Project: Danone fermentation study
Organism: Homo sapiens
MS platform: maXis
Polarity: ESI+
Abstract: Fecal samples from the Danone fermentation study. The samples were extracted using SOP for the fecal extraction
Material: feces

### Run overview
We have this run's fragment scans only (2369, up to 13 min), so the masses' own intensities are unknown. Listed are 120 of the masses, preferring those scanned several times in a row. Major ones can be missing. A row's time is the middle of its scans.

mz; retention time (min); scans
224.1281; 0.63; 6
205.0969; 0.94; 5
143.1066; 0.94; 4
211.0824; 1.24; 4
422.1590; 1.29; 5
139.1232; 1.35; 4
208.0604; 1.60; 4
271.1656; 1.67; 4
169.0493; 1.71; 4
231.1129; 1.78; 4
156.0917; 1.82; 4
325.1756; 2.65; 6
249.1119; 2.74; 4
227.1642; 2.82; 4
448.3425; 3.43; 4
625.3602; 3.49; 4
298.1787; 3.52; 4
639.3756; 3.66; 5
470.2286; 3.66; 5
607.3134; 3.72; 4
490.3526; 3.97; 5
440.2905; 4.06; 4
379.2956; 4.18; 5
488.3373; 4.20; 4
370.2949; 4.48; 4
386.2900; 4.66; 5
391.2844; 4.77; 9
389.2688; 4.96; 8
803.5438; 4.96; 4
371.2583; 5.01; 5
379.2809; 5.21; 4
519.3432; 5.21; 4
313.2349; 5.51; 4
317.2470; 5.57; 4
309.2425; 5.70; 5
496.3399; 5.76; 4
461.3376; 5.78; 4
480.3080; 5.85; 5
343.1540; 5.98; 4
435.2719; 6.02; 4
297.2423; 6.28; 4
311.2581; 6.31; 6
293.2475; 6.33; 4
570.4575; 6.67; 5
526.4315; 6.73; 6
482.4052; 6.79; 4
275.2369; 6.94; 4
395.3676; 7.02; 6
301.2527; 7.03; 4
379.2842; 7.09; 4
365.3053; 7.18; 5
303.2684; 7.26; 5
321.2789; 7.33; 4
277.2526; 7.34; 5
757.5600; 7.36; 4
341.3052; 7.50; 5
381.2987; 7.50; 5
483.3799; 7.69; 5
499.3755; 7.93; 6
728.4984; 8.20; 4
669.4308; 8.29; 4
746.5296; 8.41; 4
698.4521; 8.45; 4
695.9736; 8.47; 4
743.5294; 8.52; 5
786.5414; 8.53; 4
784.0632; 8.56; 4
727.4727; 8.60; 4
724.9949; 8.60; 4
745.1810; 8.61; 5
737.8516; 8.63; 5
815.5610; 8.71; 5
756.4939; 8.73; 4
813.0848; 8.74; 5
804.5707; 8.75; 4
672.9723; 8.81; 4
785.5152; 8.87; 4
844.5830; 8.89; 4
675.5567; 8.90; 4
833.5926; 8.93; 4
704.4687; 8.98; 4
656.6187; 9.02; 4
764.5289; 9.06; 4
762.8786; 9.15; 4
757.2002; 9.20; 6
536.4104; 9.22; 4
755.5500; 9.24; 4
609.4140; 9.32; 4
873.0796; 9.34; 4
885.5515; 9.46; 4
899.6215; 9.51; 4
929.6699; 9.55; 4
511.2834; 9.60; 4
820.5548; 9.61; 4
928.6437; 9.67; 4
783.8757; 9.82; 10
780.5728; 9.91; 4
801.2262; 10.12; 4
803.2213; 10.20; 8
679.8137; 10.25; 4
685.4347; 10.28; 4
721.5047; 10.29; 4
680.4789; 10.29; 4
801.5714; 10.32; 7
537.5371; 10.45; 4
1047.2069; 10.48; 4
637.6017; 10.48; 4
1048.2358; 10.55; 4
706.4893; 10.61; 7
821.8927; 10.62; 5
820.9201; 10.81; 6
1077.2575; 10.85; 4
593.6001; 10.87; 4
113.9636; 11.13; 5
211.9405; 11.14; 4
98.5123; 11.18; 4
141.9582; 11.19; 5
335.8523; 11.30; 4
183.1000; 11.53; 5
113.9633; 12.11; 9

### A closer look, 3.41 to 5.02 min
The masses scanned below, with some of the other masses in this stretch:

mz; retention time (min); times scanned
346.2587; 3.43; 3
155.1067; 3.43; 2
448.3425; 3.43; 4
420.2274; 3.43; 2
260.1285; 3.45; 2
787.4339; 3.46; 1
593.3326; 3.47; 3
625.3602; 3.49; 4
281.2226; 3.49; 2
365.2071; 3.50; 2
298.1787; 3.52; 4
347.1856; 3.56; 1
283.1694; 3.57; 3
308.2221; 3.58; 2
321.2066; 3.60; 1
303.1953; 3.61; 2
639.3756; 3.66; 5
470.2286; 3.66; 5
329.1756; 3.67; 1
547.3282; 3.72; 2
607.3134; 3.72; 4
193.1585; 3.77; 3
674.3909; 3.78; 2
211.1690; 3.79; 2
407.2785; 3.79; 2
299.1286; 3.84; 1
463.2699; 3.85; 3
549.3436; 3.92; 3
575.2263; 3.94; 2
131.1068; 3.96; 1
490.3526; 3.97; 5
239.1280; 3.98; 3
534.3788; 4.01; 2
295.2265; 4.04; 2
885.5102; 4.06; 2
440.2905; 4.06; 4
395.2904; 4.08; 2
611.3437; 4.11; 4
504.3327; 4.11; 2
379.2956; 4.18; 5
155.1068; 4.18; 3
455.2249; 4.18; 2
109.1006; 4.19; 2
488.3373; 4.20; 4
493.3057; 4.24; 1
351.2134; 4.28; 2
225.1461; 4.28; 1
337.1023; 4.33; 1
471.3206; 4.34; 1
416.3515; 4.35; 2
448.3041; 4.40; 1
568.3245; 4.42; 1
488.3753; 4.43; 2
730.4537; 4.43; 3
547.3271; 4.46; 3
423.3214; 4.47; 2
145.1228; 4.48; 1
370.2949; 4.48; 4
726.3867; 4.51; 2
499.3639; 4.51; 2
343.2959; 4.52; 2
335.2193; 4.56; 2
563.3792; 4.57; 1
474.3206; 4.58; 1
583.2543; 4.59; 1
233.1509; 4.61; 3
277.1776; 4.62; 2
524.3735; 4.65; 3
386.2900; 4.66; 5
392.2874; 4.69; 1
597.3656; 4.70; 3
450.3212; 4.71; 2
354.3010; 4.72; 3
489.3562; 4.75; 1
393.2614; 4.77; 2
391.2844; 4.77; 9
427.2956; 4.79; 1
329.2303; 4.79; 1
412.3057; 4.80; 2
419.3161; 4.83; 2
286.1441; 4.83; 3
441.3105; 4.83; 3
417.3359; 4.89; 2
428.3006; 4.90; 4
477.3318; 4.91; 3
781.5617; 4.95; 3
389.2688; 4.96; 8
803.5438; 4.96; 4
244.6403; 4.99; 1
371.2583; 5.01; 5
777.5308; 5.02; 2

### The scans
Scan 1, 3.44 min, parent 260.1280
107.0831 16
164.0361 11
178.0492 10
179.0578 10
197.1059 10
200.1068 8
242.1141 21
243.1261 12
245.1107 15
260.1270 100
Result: Ion formula probably C15H18NO3+.

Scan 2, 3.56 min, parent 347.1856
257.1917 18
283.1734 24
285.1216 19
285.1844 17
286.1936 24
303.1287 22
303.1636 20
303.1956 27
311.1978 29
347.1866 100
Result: Ion formula probably C20H27O5+. Some main peaks are unassigned, so the spectrum may be mixed.

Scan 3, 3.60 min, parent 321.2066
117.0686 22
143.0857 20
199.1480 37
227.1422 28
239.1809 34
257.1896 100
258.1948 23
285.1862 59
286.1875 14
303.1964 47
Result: C19H29O4+; most likely C19H28O4 as [M+H]+. No structure assigned.
Assigned peaks: 257.1896 C18H25O+; 227.1422 C16H19O+; 199.1480 C15H19+; 143.0857 C11H11+

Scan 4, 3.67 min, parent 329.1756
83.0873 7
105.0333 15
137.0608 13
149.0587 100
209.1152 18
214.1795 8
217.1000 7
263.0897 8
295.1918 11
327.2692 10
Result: Ion formula C20H25O4+; adduct and structure open. This scan alone may not settle the call.
Assigned peaks: 217.1000 C17H13+; 149.0587 C9H9O2+; 105.0333 C7H5O+

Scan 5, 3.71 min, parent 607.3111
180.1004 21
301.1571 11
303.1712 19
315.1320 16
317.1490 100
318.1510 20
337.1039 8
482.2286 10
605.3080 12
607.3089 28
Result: C33H43N4O7+; most likely C33H42N4O7 as [M+H]+. No structure assigned. Likely class: Tetrapyrroles and derivatives.
Chance of each structure for C33H42N4O7 [M+H]+: C=CC1=C(C)C(Cc2[nH]c(Cc3[nH]c(C=C4NC(=O)C(C)C4CC)c(C)c3CCC(=O)O)c(CC(O)C(=O)O)c2C)NC1=O 8%; C=CC1=C(C)C(Cc2[nH]c(Cc3[nH]c(C=C4NC(=O)C(C)C4CCO)c(C)c3CCC(=O)O)c(CCC(=O)O)c2C)NC1=O 4%; C=CC1=C(C)C(Cc2[nH]c(Cc3[nH]c(C=C4NC(=O)C(C)C4C(C)O)c(C)c3CCC(=O)O)c(CCC(=O)O)c2C)NC1=O 4%; CC=C1C(=O)NC(Cc2[nH]c(Cc3[nH]c(C=C4NC(=O)C(C)C4CC)c(C)c3CCC(=O)O)c(CCC(=O)O)c2C)C1=CO 3%; other 81%
Assigned peaks: 607.3089 precursor; 482.2286 C26H32N3O6+; 337.1039 C15H17N2O7+; 317.1490 C17H21N2O4+; 315.1320 C14H21NO7+•; 303.1712 C17H23N2O3+; 301.1571 C20H19N3+•; 180.1004 C8H12N4O+•

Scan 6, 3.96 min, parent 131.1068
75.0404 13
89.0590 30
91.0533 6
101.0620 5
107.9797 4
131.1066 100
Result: C7H15O2+; most likely C7H14O2 as [M+H]+. No structure assigned.
Chance of each structure for C7H14O2 [M+H]+: Methyl hexanoate, CCCCCC(=O)OC 22%; Heptanoate, CCCCCCC(=O)O 15%; 5-methylhexanoic acid, CC(C)CCCC(=O)O 5%; 2-methylhexanoic acid, CCCCC(C)C(=O)O 5%; other 53%

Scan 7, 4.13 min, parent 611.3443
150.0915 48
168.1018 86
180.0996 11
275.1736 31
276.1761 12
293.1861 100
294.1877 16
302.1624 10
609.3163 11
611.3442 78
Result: C33H47N4O7+; most likely C33H46N4O7 as [M+H]+. No structure assigned. Likely class: Tetrapyrroles and derivatives. This scan alone may not settle the call.
Assigned peaks: 611.3442 precursor; 302.1624 C17H22N2O3+•; 293.1861 C16H25N2O3+; 168.1018 C9H14NO2+; 150.0915 C9H12NO+

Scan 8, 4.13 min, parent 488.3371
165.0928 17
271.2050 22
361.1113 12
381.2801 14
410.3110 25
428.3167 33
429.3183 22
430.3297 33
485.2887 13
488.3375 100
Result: Ion formula probably C29H46NO5+.

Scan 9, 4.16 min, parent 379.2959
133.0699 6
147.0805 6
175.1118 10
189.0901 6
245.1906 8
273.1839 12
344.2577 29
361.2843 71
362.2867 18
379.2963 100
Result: Ion formula probably C22H39N2O3+.
Assigned peaks: 379.2963 precursor; 361.2843 C22H37N2O2+; 344.2577 C22H34NO2+; 245.1906 C17H25O+; 189.0901 C12H13O2+; 175.1118 C12H15O+; 147.0805 C10H11O+

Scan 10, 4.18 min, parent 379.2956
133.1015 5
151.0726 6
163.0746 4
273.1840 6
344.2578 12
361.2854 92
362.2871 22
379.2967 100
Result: C22H39N2O3+; most likely C22H38N2O3 as [M+H]+. No structure assigned.
Assigned peaks: 379.2967 precursor; 361.2854 C22H37N2O2+; 344.2578 C22H34NO2+; 163.0746 C10H11O2+; 133.1015 C10H13+

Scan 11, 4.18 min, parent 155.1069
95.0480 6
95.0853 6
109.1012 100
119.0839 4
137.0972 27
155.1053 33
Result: C9H15O2+; most likely C9H14O2 as [M+H]+. No structure assigned. This scan alone may not settle the call.
Chance of each structure for C9H14O2 [M+H]+: 4-methyl-2-propan-2-yl-2,3-dihydropyran-6-one, CC1=CC(=O)OC(C(C)C)C1 34%; 2-nonen-4-olide, CCCCCC1C=CC(=O)O1 14%; 2-butan-2-yl-2,3-dihydropyran-6-one, CCC(C)C1CC=CC(=O)O1 3%; 2-butyl-3-methyl-2H-furan-5-one, CCCCC1OC(=O)C=C1C 3%; 2-(3-methylcyclohexen-1-yl)acetic acid, CC1C=C(CC(=O)O)CCC1 3%; other 43%
Assigned peaks: 155.1053 precursor; 109.1012 C8H13+; 95.0853 C7H11+

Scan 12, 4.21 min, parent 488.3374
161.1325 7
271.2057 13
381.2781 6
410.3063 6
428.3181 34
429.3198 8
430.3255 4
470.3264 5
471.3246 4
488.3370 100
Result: Ion formula C29H46NO5+; adduct and structure open. This scan alone may not settle the call.

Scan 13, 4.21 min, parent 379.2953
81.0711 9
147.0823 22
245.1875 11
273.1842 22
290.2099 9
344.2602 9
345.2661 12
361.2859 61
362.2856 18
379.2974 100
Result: Ion formula probably C22H39N2O3+.

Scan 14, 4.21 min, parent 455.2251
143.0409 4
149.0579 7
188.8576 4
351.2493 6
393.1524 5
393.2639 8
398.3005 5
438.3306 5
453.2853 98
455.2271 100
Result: Ion formula probably C21H36NaO9+. This scan alone may not settle the call.

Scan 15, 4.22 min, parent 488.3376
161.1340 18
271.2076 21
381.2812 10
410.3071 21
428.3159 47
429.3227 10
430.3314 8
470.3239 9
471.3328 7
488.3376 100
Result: Ion formula probably C29H46NO5+. This scan alone may not settle the call.

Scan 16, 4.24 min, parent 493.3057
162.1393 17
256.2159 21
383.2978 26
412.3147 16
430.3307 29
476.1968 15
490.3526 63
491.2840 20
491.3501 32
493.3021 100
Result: No formula scored well. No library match.

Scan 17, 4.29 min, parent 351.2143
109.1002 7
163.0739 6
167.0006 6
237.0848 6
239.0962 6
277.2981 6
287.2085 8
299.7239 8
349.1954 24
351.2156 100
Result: Ion formula probably C18H32NaO5+. Another ion of the same compound would help confirm this.

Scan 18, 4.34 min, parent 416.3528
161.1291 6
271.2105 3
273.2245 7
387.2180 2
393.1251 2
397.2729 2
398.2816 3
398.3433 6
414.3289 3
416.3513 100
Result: Ion formula probably C27H46NO2+.

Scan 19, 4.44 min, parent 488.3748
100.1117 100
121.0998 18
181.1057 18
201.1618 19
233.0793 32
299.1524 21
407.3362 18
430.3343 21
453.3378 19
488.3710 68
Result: Ion formula probably C30H50NO4+. This spectrum alone may not be enough to confirm it.

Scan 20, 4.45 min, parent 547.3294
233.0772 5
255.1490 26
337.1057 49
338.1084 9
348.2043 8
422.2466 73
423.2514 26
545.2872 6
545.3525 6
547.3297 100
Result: Ion formula probably C32H43N4O4+. Likely class: Tetrapyrroles and derivatives. This scan alone may not settle the call.
Assigned peaks: 547.3297 precursor; 422.2466 C30H32NO+; 348.2043 C19H28N2O4+•; 337.1057 C18H15N3O4+•; 255.1490 C16H19N2O+

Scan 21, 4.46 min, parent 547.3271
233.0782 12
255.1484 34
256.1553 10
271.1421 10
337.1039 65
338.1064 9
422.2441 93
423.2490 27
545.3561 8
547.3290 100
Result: Ion formula probably C32H43N4O4+. This scan alone may not settle the call.

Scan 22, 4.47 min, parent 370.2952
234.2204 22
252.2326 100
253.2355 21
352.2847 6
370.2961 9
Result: Ion formula C21H40NO4+; adduct and structure open. This scan alone may not settle the call.
Assigned peaks: 370.2961 precursor; 352.2847 C21H38NO3+; 252.2326 C16H30NO+; 234.2204 C16H28N+

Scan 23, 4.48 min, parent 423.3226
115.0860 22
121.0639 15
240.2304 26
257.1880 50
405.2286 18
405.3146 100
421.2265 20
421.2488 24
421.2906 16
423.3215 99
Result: Ion formula probably C24H43N2O4+. This scan alone may not settle the call.

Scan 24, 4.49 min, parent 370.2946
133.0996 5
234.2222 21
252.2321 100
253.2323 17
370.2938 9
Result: Ion formula C21H40NO4+; adduct and structure open. This scan alone may not settle the call.
Assigned peaks: 370.2938 precursor; 252.2321 C16H30NO+; 234.2222 C16H28N+

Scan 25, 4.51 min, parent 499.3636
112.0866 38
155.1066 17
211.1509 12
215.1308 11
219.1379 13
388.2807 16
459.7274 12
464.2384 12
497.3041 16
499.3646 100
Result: Low-mass fragments fit 155.1066 C9H15O2+, 112.0866 C5H10N3+. No formula scored well. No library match.

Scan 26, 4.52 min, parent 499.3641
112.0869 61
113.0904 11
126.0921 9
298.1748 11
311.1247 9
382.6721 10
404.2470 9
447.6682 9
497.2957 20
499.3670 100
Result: Low-mass fragments fit 112.0869 C5H10N3+. No formula scored well. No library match.

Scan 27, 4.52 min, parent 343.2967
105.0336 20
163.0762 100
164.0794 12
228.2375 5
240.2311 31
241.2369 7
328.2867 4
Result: Ion formula probably C19H39N2O3+. This scan alone may not settle the call.
Assigned peaks: 240.2311 C15H30NO+; 163.0762 C10H11O2+; 105.0336 C7H5O+

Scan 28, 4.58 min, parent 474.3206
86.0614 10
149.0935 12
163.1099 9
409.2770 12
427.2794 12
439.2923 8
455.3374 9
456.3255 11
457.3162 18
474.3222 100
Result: Ion formula probably C28H44NO5+. This scan alone may not settle the call.

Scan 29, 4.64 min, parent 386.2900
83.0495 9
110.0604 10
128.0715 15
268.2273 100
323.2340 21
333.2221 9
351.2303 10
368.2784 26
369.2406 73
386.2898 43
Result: Ion formula C21H40NO5+; adduct and structure open.
Assigned peaks: 386.2898 precursor; 368.2784 C21H38NO4+; 268.2273 C16H30NO2+; 110.0604 C6H8NO+; 83.0495 C5H7O+

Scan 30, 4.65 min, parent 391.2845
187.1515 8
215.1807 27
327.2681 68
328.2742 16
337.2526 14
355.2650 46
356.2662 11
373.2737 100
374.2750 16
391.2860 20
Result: Ion formula C24H39O4+; adduct and structure open. This scan alone may not settle the call.
Assigned peaks: 391.2860 precursor; 373.2737 C24H37O3+; 337.2526 C24H33O+; 327.2681 C23H35O+

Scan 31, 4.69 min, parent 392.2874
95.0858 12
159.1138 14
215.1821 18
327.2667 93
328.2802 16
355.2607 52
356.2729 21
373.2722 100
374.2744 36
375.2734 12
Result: Ion formula C24H39O4+; adduct and structure open. The selected precursor is its M+1 isotope peak.

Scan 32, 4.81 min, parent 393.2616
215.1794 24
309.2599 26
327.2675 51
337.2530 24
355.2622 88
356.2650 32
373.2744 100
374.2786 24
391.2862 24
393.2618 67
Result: No formula scored well. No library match.

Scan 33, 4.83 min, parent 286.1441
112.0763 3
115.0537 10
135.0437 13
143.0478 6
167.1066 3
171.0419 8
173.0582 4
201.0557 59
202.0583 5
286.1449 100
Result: Ion formula C17H20NO3+; adduct and structure open. This scan alone may not settle the call.

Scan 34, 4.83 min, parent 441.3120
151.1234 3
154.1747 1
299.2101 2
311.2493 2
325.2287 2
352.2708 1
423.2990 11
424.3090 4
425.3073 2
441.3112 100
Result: Ion formula probably C27H41N2O3+. This scan alone may not settle the call.
Assigned peaks: 441.3112 precursor; 424.3090 C27H40N2O2+•; 423.2990 C27H39N2O2+; 352.2708 C20H36N2O3+•; 151.1234 C9H15N2+

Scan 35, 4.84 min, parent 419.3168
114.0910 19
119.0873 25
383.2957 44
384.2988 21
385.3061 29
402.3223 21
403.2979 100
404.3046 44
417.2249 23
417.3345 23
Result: Ion formula C26H43O4+; adduct and structure open. This scan alone may not settle the call. Some main peaks are unassigned, so the spectrum may be mixed.

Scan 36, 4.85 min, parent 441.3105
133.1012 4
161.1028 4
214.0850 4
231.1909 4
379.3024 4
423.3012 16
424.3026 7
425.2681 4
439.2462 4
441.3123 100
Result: Ion formula probably C27H41N2O3+.

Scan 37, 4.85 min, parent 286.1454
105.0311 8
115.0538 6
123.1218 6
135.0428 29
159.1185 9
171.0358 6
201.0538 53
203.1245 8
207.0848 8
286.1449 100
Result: No formula scored well. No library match.

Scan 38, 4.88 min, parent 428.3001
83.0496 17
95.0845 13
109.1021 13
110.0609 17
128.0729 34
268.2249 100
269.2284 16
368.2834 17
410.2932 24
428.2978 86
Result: Ion formula probably C23H42NO6+.

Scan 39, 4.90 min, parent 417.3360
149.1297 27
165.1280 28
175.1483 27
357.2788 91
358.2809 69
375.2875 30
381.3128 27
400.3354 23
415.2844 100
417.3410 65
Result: No formula scored well. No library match.

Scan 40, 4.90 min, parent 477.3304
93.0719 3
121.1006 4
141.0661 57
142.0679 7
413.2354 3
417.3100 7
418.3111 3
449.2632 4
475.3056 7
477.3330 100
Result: Ion formula probably C27H45N2O5+. This scan alone may not settle the call.
Assigned peaks: 477.3330 precursor; 417.3100 C25H41N2O3+; 141.0661 C6H9N2O2+; 121.1006 C9H13+

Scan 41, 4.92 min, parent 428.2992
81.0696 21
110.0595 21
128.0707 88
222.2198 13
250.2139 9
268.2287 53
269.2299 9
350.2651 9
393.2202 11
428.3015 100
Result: Low-mass fragments fit 128.0707 C6H10NO2+, 81.0696 C6H9+. No formula scored well. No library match.

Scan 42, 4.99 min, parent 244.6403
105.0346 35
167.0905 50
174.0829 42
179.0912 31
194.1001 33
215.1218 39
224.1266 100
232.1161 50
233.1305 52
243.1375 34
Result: No formula scored well. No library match.

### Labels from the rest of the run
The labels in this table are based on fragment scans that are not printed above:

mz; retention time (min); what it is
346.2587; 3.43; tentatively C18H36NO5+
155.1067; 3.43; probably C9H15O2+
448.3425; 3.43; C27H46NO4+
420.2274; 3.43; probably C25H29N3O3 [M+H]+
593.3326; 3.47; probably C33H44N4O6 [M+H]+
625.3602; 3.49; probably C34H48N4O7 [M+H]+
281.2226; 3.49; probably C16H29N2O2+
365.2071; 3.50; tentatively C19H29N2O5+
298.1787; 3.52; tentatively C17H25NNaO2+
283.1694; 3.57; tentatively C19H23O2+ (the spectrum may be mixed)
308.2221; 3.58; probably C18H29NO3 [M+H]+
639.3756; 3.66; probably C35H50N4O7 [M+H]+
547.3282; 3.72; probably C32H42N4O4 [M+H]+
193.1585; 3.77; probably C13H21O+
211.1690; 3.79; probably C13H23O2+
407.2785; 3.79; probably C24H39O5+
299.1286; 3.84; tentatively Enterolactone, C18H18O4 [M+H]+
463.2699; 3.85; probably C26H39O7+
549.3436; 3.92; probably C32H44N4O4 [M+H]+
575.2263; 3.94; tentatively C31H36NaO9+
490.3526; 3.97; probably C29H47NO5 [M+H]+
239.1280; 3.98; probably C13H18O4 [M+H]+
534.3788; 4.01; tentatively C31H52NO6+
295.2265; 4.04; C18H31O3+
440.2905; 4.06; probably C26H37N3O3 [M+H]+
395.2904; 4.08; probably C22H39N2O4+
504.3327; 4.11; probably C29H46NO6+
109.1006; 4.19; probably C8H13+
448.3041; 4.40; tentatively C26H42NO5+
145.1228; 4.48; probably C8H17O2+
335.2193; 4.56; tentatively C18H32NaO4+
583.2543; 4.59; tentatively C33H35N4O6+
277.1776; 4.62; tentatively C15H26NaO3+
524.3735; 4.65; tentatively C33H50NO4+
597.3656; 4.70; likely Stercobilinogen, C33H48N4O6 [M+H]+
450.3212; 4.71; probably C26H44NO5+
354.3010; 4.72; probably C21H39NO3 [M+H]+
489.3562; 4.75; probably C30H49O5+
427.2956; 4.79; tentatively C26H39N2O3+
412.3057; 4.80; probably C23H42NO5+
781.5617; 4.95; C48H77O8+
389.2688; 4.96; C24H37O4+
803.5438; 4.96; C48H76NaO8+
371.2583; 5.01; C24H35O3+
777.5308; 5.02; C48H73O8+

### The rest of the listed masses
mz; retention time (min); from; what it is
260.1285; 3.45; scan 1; tentatively C15H18NO3+
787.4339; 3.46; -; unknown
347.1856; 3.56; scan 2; tentatively C20H27O5+ (the spectrum may be mixed)
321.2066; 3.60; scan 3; probably C19H28O4 [M+H]+
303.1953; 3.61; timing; probably [M+H-H2O]+ of the molecule that gives 321.2066 (C19H28O4)
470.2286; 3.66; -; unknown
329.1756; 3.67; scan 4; probably C20H25O4+
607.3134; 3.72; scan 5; probably C33H42N4O7 [M+H]+
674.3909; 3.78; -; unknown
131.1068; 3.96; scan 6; probably C7H14O2 [M+H]+
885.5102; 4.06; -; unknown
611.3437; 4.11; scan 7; probably C33H46N4O7 [M+H]+
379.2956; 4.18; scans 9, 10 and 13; probably C22H38N2O3 [M+H]+
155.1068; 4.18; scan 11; probably C9H14O2 [M+H]+
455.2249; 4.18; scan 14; tentatively C21H36NaO9+
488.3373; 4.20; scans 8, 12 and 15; tentatively C29H46NO5+
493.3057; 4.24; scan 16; unknown
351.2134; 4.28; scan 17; tentatively C18H32NaO5+
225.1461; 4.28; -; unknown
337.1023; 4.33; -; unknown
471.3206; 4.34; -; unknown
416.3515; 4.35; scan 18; tentatively C27H46NO2+
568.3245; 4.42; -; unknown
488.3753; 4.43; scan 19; tentatively C30H50NO4+
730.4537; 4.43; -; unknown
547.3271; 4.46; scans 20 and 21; tentatively C32H43N4O4+
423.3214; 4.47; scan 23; tentatively C24H43N2O4+
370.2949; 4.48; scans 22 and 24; probably C21H40NO4+
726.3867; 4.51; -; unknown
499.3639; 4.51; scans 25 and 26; unknown
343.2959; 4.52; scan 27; tentatively C19H39N2O3+
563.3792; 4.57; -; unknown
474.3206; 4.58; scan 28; tentatively C28H44NO5+
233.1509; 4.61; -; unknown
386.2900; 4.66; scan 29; C21H40NO5+
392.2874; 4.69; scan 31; perhaps an isotope peak of C24H39O4+
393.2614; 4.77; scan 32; unknown
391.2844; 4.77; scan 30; probably C24H39O4+
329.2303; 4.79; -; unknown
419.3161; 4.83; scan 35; probably C26H43O4+ (the spectrum may be mixed)
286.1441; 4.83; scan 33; probably C17H20NO3+
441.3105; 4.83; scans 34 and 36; tentatively C27H41N2O3+
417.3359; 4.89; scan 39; unknown
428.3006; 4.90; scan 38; tentatively C23H42NO6+
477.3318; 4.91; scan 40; tentatively C27H45N2O5+
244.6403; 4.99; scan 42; unknown

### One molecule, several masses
- At 3.60 min, 2 masses probably come from one molecule, C19H28O4: 321.2066 [M+H]+ and 303.1953 [M+H-H2O]+.